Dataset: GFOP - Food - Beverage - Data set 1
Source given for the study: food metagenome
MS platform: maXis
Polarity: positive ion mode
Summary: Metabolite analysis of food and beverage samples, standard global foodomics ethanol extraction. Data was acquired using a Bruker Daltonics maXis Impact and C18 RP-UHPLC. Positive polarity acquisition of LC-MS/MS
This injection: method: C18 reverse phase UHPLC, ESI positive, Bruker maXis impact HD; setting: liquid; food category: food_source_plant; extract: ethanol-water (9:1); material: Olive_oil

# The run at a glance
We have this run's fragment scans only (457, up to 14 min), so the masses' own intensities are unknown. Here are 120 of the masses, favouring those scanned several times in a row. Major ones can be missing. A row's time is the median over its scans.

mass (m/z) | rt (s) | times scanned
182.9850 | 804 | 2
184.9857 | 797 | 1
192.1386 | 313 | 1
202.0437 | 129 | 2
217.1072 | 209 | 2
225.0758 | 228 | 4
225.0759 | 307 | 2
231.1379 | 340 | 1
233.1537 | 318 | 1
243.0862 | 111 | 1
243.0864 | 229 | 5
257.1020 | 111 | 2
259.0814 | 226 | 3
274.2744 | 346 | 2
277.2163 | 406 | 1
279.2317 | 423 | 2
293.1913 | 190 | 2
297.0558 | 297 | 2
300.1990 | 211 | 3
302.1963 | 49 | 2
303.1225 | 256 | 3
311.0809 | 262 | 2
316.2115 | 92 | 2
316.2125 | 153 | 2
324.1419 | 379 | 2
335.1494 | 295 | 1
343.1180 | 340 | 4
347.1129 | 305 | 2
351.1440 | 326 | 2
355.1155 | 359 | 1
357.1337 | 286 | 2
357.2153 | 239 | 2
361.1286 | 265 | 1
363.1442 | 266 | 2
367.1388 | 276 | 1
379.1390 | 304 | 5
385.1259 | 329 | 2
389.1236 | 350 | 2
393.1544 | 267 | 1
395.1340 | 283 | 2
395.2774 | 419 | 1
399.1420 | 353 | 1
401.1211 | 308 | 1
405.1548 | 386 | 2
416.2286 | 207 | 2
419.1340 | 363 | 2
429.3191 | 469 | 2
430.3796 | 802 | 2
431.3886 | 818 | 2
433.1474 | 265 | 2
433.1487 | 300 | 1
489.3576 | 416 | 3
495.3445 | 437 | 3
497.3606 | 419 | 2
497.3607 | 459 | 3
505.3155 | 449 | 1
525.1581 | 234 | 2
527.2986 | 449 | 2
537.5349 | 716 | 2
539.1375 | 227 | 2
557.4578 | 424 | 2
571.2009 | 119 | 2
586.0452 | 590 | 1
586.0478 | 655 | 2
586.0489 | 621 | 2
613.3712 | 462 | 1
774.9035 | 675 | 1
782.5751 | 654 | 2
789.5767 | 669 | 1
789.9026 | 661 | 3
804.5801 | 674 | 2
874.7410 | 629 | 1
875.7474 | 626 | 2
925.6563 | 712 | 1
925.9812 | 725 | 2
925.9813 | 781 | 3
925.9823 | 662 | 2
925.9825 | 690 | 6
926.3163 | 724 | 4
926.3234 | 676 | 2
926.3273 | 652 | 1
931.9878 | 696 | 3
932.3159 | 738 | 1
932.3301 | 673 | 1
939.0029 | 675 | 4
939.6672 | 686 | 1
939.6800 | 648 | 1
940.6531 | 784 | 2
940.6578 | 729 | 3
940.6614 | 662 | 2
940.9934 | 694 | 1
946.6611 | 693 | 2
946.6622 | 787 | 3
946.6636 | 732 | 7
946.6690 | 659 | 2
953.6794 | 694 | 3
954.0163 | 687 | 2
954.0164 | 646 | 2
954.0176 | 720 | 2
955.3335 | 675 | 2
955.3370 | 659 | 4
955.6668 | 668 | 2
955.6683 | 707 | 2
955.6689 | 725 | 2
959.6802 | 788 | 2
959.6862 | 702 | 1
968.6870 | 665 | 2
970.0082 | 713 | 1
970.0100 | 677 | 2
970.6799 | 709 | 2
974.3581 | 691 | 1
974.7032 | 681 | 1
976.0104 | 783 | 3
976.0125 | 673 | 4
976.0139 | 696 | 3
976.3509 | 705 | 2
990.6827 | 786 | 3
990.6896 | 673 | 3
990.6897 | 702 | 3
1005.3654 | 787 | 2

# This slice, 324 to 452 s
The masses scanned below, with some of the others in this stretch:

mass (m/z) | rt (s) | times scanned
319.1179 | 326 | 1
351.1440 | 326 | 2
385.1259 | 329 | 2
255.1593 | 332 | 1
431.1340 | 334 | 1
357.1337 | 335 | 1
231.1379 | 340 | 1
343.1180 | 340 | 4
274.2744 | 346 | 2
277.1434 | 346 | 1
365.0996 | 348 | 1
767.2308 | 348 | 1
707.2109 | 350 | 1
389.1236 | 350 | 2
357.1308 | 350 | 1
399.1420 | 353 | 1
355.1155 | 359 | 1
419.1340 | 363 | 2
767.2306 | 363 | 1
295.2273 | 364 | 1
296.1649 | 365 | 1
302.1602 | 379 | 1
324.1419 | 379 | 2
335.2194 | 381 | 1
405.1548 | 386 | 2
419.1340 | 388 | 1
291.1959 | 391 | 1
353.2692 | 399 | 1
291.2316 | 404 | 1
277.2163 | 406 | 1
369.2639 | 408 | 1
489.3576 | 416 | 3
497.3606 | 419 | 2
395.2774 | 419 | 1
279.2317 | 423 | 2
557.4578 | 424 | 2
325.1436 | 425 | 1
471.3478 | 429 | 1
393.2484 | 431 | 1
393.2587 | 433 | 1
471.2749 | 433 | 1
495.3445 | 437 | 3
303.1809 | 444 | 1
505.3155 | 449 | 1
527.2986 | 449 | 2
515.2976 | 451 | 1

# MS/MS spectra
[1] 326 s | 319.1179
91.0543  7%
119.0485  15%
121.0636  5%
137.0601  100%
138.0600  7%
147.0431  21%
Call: Ion C17H19O6+, likely [M+H]+ of C17H18O6; structure open.
Annotated peaks: 137.0601 C8H9O2+; 119.0485 C8H7O+; 91.0543 C7H7+

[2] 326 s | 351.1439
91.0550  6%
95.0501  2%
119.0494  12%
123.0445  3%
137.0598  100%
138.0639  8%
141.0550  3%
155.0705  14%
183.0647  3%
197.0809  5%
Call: Ion C18H23O7+, likely [M+H]+ of C18H22O7; structure open. Likely class: Phenols.
Annotated peaks: 197.0809 C10H13O4+; 155.0705 C8H11O3+; 137.0598 C8H9O2+; 119.0494 C8H7O+; 91.0550 C7H7+

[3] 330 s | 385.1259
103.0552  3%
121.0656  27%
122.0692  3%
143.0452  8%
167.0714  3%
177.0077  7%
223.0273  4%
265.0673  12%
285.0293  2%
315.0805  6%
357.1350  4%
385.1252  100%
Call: Small ions: 143.0452 C5H7N2O3+, 121.0656 C8H9O+, 103.0552 C8H7+.

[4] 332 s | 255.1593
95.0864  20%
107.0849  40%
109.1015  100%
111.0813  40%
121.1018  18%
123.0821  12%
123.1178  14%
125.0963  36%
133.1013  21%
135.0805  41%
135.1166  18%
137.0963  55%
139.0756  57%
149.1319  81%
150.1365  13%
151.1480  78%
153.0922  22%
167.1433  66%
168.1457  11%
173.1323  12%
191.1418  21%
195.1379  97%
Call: The ion is C14H23O4+.
Annotated peaks: 195.1379 C12H19O2+ loss of C2H4O2; 173.1323 C13H17+; 167.1433 C11H19O+ loss of C3H4O3; 153.0922 C9H13O2+; 151.1480 C11H19+; 149.1319 C11H17+; 139.0756 C8H11O2+; 137.0963 C9H13O+; 135.1166 C10H15+; 135.0805 C9H11O+; 133.1013 C10H13+; 125.0963 C8H13O+; 123.1178 C9H15+; 121.1018 C9H13+; 111.0813 C7H11O+; 109.1015 C8H13+; 107.0849 C8H11+; 95.0864 C7H11+

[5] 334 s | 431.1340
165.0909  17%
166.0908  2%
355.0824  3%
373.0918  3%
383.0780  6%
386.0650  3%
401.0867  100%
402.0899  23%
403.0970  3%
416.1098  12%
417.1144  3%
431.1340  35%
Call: Ion C22H23O9+, likely [M+H]+ of C22H22O9; structure open.
Possible structures for C22H22O9 [M+H]+ (probability): 0.25 COc1ccc2c(c1OC)COc1c-2oc2c(OC)c(OC)c(OC)c(OC)c2c1=O; 0.07 COc1cc2c(cc1OC)-c1oc3c(OC)c(OC)c(OC)c(OC)c3c(=O)c1OC2; 0.68 something else
Annotated peaks: 431.1340 C22H23O9+ (precursor); 416.1098 C21H20O9+•; 401.0867 C20H17O9+ loss of C2H6; 383.0780 C20H15O8+; 165.0909 C10H13O2+

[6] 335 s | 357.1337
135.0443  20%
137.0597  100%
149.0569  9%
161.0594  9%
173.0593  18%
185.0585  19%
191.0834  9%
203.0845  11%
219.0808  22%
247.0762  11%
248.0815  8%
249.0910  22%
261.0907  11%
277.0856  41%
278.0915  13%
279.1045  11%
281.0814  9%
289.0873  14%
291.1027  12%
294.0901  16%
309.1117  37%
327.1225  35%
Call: Ion C20H21O6+, likely [M+H]+ of C20H20O6; structure open.
Possible structures (probability): 0.24 Pluviatilol, COc1cc(C2OCC3C(c4ccc5c(c4)OCO5)OCC23)ccc1O as [M+H]+; 0.06 COc1cc(C2OCC(C(O)c3ccc4c(c3)OCO4)C2CO)ccc1O as [M+H-H2O]+; 0.70 something else
Annotated peaks: 327.1225 C19H19O5+ loss of CH2O; 309.1117 C19H17O4+ loss of CH4O2; 294.0901 C18H14O4+•; 291.1027 C19H15O3+; 289.0873 C19H13O3+; 281.0814 C17H13O4+ loss of C3H8O2; 277.0856 C18H13O3+; 261.0907 C18H13O2+; 249.0910 C17H13O2+; 247.0762 C17H11O2+; 219.0808 C16H11O+; 173.0593 C11H9O2+; 161.0594 C10H9O2+; 137.0597 C8H9O2+; 135.0443 C8H7O2+

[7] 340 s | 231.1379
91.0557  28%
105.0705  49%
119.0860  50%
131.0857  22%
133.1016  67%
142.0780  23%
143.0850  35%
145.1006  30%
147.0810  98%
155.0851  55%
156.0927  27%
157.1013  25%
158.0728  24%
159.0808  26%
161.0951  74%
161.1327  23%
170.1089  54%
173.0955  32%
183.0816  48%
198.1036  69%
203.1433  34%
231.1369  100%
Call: Precursor loses CO to 203.1433. Small ions: 161.1327 C12H17+, 157.1013 C12H13+, 133.1016 C10H13+, 131.0857 C10H11+, 119.0860 C9H11+, 105.0705 C8H9+.

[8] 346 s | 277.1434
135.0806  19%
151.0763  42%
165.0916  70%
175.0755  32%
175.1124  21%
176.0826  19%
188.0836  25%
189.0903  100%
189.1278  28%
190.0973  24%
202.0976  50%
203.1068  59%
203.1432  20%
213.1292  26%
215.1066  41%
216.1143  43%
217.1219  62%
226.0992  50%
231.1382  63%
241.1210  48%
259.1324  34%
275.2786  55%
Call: The ion is C16H21O4+.
Possible structures for C16H20O4 [M+H]+ (probability): 0.15 CC(=CCC1=C(C)C(=O)C(C)=C(C)C1=O)CCC(=O)O; 0.09 CC1=C(C)C(=O)C(CCC2(C)CCC(=O)O2)=C(C)C1=O; 0.04 C=CCC1=C(C)C(=O)C(C(C)(C)CC(=O)O)=C(C)C1=O; 0.72 something else
Annotated peaks: 259.1324 C16H19O3+ loss of H2O; 231.1382 C15H19O2+ loss of CH2O2; 226.0992 C15H14O2+•; 217.1219 C14H17O2+ loss of C2H4O2; 216.1143 C14H16O2+•; 215.1066 C14H15O2+ loss of C2H6O2; 203.1432 C14H19O+ loss of C2H2O3; 203.1068 C13H15O2+ loss of C3H6O2; 189.1278 C13H17O+ loss of C3H4O3; 188.0836 C12H12O2+•; 175.1124 C12H15O+; 175.0755 C11H11O2+; 165.0916 C10H13O2+; 151.0763 C9H11O2+; 135.0806 C9H11O+

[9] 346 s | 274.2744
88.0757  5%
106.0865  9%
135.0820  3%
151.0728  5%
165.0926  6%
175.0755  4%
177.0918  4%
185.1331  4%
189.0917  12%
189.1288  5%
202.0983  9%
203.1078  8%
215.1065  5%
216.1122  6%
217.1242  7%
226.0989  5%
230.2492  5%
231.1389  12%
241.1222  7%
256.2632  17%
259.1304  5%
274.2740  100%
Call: The ion is C16H36NO2+.

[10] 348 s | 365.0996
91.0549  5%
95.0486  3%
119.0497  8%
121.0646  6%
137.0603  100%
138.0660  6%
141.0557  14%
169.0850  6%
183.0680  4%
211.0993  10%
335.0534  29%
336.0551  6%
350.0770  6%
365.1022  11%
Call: Ion C19H18NaO6+, likely [M+Na]+ of C19H18O6; structure open.
Annotated peaks: 365.1022 C19H18NaO6+ (precursor); 335.0534 C17H12NaO6+ loss of C2H6; 141.0557 C7H9O3+; 137.0603 C8H9O2+; 121.0646 C8H9O+; 119.0497 C8H7O+; 91.0549 C7H7+

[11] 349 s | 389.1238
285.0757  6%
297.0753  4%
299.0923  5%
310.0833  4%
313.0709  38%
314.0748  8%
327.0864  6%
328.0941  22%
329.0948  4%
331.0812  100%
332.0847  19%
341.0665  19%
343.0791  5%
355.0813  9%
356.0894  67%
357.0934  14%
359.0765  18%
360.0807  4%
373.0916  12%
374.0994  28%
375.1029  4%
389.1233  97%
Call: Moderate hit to Artemetin, COc1ccc(-c2oc3cc(OC)c(OC)c(O)c3c(=O)c2OC)cc1OC; C20H20O8 as [M+H]+. The formula is firmer than the structure. Class: Phenylpropanoids and polyketides / Flavonoids.
Annotated peaks: 389.1233 C20H21O8+ (precursor); 374.0994 C19H18O8+•; 373.0916 C19H17O8+ loss of CH4; 359.0765 C18H15O8+ loss of C2H6; 356.0894 C19H16O7+•; 355.0813 C19H15O7+; 341.0665 C18H13O7+; 331.0812 C17H15O7+ loss of C3H6O; 328.0941 C18H16O6+•; 327.0864 C18H15O6+ loss of C2H6O2; 313.0709 C17H13O6+ loss of C3H8O2; 299.0923 C17H15O5+ loss of C3H6O3; 297.0753 C17H13O5+ loss of C3H8O3; 285.0757 C16H13O5+

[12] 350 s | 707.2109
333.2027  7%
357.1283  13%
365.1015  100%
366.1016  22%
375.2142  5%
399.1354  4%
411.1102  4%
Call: Elutes with scan 10, and together they fit one molecule, C19H18O6, as [M+Na]+ there and [2M+Na]+ here. So this ion is probably C38H36NaO12+.
Annotated peaks: 399.1354 C27H20NaO2+; 366.1016 C26H15NaO+•; 357.1283 C27H17O+

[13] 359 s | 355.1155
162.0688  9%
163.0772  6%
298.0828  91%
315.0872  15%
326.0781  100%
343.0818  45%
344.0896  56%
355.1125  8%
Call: Ion C18H20NaO6+, likely [M+Na]+ of C18H20O6; structure open. Likely class: Coumarins and derivatives. Another ion of the same compound would help confirm this.
Annotated peaks: 355.1125 C18H20NaO6+ (precursor); 326.0781 C16H15NaO6+•; 298.0828 C15H15NaO5+•

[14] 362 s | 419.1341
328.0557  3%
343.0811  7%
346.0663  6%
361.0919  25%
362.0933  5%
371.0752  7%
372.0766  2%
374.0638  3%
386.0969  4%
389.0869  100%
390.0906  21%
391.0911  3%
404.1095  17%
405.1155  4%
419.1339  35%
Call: Tentatively 7-Hydroxy-3,3',4',5,6,8-hexamethoxyflavone, COc1ccc(-c2oc3c(OC)c(O)c(OC)c(OC)c3c(=O)c2OC)cc1OC or a related isomer (C21H22O9, [M+H]+).
Annotated peaks: 419.1339 C21H23O9+ (precursor); 404.1095 C20H20O9+•; 389.0869 C19H17O9+ loss of C2H6; 361.0919 C18H17O8+ loss of C3H6O; 343.0811 C18H15O7+ loss of C3H8O2

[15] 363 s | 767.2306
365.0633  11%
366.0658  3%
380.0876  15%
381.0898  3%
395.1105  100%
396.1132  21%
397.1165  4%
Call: The ion is C40H40NaO14+.
Annotated peaks: 395.1105 C20H20NaO7+; 380.0876 C19H17NaO7+•; 365.0633 C18H14NaO7+

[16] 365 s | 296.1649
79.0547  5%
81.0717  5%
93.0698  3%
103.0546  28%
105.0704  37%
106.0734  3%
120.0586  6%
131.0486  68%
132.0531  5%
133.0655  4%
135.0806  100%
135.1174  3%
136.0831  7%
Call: The ion is C19H22NO2+. Likely class: Cinnamic acids and derivatives.
Annotated peaks: 135.0806 C9H11O+; 131.0486 C9H7O+; 105.0704 C8H9+; 103.0546 C8H7+; 79.0547 C6H7+

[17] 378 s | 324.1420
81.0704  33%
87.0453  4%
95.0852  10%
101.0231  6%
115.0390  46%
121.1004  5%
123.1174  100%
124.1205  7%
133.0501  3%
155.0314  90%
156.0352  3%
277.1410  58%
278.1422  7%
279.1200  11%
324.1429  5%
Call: Ion C14H23NNaO6+, likely [M+Na]+ of C14H23NO6; structure open. Likely class: Fatty Acyls.
Annotated peaks: 324.1429 C14H23NNaO6+ (precursor); 279.1200 C13H20NaO5+ loss of CH3NO; 155.0314 C5H8NaO4+; 123.1174 C9H15+; 115.0390 C5H7O3+; 101.0231 C4H5O3+; 95.0852 C7H11+; 81.0704 C6H9+

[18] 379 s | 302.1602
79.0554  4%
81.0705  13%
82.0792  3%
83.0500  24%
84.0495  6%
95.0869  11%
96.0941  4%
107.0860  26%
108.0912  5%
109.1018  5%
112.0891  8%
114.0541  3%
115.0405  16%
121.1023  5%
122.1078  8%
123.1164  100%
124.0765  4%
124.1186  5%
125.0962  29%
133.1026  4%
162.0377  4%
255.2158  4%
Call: Elutes with scan 17, and the two masses fit one molecule, C14H23NO6, as [M+Na]+ there and [M+H]+ here. The ion is then C14H24NO6+.
Annotated peaks: 125.0962 C8H13O+; 124.0765 C7H10NO+; 123.1164 C9H15+; 121.1023 C9H13+; 109.1018 C8H13+; 107.0860 C8H11+; 83.0500 C5H7O+; 81.0705 C6H9+

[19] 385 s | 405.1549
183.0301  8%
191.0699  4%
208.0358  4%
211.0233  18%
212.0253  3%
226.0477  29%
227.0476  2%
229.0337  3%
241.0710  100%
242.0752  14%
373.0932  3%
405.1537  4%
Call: Ion C21H25O8+, likely [M+H]+ of C21H24O8; structure open.
Possible structures for C21H24O8 [M+H]+ (probability): 0.27 Citromitin, COc1ccc(C2CC(=O)c3c(OC)c(OC)c(OC)c(OC)c3O2)cc1OC; 0.05 COc1c(C)cc(C2CC(=O)c3c(OC)c(OC)c(OC)c(OC)c3O2)cc1O; 0.05 COc1ccc(C=CC(=O)c2c(O)c(OC)c(OC)c(OC)c2OC)cc1OC; 0.63 something else
Annotated peaks: 405.1537 C21H25O8+ (precursor); 241.0710 C11H13O6+; 226.0477 C10H10O6+•; 211.0233 C9H7O6+; 183.0301 C8H7O5+

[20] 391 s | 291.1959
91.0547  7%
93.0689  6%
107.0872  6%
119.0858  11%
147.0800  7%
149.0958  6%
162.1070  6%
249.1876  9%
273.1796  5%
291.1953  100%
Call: Ion C18H27O3+, likely [M+H]+ of C18H26O3; structure open.

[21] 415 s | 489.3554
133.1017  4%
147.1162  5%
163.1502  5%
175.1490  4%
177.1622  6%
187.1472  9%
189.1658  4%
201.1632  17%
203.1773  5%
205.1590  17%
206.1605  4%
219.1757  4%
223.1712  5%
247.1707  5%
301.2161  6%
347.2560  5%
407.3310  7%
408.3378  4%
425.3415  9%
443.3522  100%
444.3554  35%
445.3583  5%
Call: Ion C30H49O5+, likely [M+H]+ of C30H48O5; structure open. Likely class: Prenol lipids.
Possible structures for C30H48O5 [M+H]+ (probability): 0.05 Madasiatic acid, CC1CCC2(C(=O)O)CCC3(C)C(=CCC4C5(C)CC(O)C(O)C(C)(C)C5C(O)CC43C)C2C1C; 0.05 euscaphic acid, CC1CCC2(C(=O)O)CCC3(C)C(=CCC4C5(C)CC(O)C(O)C(C)(C)C5CCC43C)C2C1(C)O; 0.04 bayogenin, CC1(C)CCC2(C(=O)O)CCC3(C)C(=CCC4C5(C)CC(O)C(O)C(C)(CO)C5CCC43C)C2C1; 0.04 Asiatic Acid, CC1CCC2(C(=O)O)CCC3(C)C(=CCC4C5(C)CC(O)C(O)C(C)(CO)C5CCC43C)C2C1C; 0.82 something else
Annotated peaks: 443.3522 C29H47O3+ loss of CH2O2; 425.3415 C29H45O2+ loss of CH2O2 + H2O; 407.3310 C29H43O+; 301.2161 C20H29O2+; 247.1707 C16H23O2+; 219.1757 C15H23O+; 205.1590 C14H21O+; 201.1632 C15H21+; 175.1490 C13H19+; 147.1162 C11H15+

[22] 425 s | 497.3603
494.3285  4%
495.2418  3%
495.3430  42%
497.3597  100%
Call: Ion formula probably C30H50NaO4+. A better scan would help confirm this.

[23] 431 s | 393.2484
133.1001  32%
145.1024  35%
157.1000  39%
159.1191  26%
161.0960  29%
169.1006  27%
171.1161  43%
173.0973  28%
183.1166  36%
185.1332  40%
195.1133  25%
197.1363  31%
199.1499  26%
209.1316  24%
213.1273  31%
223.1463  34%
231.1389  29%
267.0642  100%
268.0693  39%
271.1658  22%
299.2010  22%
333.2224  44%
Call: Unknown.

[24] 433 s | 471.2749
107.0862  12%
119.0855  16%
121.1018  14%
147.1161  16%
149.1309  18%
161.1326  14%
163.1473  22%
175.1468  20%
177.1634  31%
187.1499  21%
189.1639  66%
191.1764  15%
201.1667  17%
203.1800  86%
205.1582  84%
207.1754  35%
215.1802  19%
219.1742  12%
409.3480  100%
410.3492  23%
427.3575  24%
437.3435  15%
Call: Ion formula probably C28H39O6+.
Annotated peaks: 219.1742 C15H23O+; 215.1802 C16H23+; 207.1754 C14H23O+; 205.1582 C14H21O+; 203.1800 C15H23+; 189.1639 C14H21+; 177.1634 C13H21+; 161.1326 C12H17+; 121.1018 C9H13+; 119.0855 C9H11+; 107.0862 C8H11+

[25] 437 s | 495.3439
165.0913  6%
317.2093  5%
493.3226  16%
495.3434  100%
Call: Ion formula probably C30H48NaO4+.

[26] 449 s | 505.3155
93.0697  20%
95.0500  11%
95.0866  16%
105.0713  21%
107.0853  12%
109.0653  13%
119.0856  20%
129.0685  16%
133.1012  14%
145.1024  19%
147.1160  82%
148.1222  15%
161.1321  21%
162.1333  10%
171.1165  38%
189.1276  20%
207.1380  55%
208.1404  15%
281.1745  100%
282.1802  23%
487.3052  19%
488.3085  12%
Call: The ion is C29H45O7+.
Annotated peaks: 487.3052 C29H43O6+ loss of H2O; 281.1745 C16H25O4+; 207.1380 C13H19O2+; 189.1276 C13H17O+; 171.1165 C13H15+; 161.1321 C12H17+; 145.1024 C11H13+; 133.1012 C10H13+; 119.0856 C9H11+; 109.0653 C7H9O+; 107.0853 C8H11+; 95.0866 C7H11+; 95.0500 C6H7O+; 93.0697 C7H9+

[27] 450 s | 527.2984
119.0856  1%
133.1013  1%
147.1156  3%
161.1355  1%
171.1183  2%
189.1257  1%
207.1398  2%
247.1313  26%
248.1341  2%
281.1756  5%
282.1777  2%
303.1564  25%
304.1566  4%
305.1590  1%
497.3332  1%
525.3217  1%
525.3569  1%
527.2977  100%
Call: Ion formula probably C29H44NaO7+.
Annotated peaks: 527.2977 C29H44NaO7+ (precursor); 303.1564 C16H24NaO4+; 281.1756 C16H25O4+; 247.1313 C13H20NaO3+; 189.1257 C11H18NaO+; 119.0856 C9H11+

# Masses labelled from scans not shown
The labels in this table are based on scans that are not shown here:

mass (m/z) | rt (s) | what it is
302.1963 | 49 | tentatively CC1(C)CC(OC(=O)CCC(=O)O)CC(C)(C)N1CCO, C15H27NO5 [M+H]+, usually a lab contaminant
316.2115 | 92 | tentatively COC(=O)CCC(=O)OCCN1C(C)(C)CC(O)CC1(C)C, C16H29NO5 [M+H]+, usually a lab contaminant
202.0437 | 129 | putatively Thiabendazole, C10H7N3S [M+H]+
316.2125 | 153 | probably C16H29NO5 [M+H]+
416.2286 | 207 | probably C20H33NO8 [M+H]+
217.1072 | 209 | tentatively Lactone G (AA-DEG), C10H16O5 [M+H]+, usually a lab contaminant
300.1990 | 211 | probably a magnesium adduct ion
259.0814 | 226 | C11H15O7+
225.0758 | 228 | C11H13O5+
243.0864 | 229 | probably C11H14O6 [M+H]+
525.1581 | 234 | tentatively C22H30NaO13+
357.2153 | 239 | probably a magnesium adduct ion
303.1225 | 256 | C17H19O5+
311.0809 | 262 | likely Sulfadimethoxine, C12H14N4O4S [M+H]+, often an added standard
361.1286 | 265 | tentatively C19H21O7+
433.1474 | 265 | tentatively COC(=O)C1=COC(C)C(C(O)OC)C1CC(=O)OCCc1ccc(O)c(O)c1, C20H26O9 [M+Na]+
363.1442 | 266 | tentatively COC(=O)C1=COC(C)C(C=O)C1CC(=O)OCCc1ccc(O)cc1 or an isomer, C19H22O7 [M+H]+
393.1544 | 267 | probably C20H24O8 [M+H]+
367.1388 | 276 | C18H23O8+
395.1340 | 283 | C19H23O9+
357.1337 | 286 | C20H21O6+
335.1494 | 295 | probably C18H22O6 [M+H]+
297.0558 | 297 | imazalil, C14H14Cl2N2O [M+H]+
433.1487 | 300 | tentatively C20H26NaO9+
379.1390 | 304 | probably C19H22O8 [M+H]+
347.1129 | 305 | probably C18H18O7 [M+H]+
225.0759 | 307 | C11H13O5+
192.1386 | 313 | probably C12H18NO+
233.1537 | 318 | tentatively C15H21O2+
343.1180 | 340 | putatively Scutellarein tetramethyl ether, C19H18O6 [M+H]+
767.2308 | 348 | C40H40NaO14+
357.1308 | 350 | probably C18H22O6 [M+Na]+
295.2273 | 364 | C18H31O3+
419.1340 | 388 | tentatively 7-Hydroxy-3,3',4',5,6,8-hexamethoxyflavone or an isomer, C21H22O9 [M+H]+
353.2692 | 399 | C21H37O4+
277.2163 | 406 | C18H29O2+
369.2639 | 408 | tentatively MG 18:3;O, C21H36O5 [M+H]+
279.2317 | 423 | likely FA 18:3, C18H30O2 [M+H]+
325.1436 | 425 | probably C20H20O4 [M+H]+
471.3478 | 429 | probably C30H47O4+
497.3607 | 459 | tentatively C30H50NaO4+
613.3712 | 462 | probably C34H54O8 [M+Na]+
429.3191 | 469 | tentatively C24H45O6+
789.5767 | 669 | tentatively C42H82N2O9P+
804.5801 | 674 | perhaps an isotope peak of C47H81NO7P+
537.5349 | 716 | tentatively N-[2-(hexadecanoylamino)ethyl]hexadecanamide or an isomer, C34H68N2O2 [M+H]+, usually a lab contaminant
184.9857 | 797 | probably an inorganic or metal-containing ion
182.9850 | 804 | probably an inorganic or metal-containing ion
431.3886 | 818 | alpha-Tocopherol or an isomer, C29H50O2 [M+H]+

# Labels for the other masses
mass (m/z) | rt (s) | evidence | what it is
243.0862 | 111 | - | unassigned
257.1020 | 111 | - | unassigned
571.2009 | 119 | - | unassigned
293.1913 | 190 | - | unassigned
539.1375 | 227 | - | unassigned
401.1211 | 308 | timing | probably [M+Na]+ of the molecule that gives 379.1390 (C19H22O8)
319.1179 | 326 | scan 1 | probably C17H18O6 [M+H]+
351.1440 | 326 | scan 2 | probably C18H22O7 [M+H]+
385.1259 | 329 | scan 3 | unassigned
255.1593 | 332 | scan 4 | C14H23O4+
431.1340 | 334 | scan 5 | probably C22H22O9 [M+H]+
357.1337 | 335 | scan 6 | probably C20H20O6 [M+H]+
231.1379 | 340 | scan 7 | unassigned
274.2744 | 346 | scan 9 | probably C16H36NO2+
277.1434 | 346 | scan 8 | C16H21O4+
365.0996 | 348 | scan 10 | probably C19H18O6 [M+Na]+
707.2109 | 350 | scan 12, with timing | probably [2M+Na]+ of the molecule that gives 365.0996 (C19H18O6)
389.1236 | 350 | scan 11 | tentatively Artemetin or an isomer, C20H20O8 [M+H]+
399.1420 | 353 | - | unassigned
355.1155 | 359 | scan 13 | probably C18H20O6 [M+Na]+
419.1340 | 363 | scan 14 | tentatively 7-Hydroxy-3,3',4',5,6,8-hexamethoxyflavone or an isomer, C21H22O9 [M+H]+
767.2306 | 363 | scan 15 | C40H40NaO14+
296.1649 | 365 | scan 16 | C19H22NO2+
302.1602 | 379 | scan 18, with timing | probably [M+H]+ of the molecule that gives 324.1419 (C14H23NO6)
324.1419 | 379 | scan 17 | probably C14H23NO6 [M+Na]+
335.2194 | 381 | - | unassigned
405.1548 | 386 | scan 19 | probably C21H24O8 [M+H]+
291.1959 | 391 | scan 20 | probably C18H26O3 [M+H]+
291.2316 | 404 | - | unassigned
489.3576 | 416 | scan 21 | probably C30H48O5 [M+H]+
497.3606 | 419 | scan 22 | tentatively C30H50NaO4+
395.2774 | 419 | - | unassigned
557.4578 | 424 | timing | probably [2M+H]+ of the molecule that gives 279.2317 (likely FA 18:3)
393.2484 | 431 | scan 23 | unassigned
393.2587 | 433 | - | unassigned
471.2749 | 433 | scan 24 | tentatively C28H39O6+
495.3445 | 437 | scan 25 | tentatively C30H48NaO4+
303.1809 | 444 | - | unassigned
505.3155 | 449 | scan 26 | C29H45O7+
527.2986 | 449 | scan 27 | tentatively C29H44NaO7+
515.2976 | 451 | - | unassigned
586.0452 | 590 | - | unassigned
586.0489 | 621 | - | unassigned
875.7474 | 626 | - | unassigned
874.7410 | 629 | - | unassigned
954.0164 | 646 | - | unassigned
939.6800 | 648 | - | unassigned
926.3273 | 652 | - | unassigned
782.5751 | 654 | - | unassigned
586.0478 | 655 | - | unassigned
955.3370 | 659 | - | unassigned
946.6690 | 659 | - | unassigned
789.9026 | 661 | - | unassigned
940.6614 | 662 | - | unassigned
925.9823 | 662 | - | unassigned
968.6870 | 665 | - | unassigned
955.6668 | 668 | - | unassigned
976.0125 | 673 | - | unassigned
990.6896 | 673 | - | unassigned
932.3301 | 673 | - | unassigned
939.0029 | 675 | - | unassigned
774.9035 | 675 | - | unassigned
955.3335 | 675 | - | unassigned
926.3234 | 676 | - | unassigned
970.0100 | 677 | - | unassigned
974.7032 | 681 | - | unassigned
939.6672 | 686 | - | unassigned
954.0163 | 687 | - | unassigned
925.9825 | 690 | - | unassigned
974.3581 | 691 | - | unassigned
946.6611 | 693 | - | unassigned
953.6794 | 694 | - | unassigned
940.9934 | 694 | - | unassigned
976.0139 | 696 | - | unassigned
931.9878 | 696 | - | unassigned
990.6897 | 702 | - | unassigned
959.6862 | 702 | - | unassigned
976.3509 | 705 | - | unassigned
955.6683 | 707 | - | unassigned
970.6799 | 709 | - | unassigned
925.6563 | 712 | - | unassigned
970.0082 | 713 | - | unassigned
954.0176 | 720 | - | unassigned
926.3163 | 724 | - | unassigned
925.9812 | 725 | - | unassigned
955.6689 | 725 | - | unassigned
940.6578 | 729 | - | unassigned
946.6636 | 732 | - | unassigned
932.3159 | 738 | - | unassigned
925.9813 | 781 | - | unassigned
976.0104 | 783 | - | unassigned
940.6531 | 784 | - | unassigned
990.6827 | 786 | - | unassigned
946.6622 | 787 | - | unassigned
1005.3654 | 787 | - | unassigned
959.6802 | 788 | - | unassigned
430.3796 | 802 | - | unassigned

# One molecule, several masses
- At 304 s, 2 masses probably come from one molecule, C19H22O8: 379.1390 [M+H]+ and 401.1211 [M+Na]+.
- At 348 s, 2 masses probably come from one molecule, C19H18O6: 365.0996 [M+Na]+ and 707.2109 [2M+Na]+.
- At 379 s, 2 masses probably come from one molecule, C14H23NO6: 324.1419 [M+Na]+ and 302.1602 [M+H]+.
- At 423 s, 2 masses probably come from one molecule, likely FA 18:3 (C18H30O2): 279.2317 [M+H]+ and 557.4578 [2M+H]+.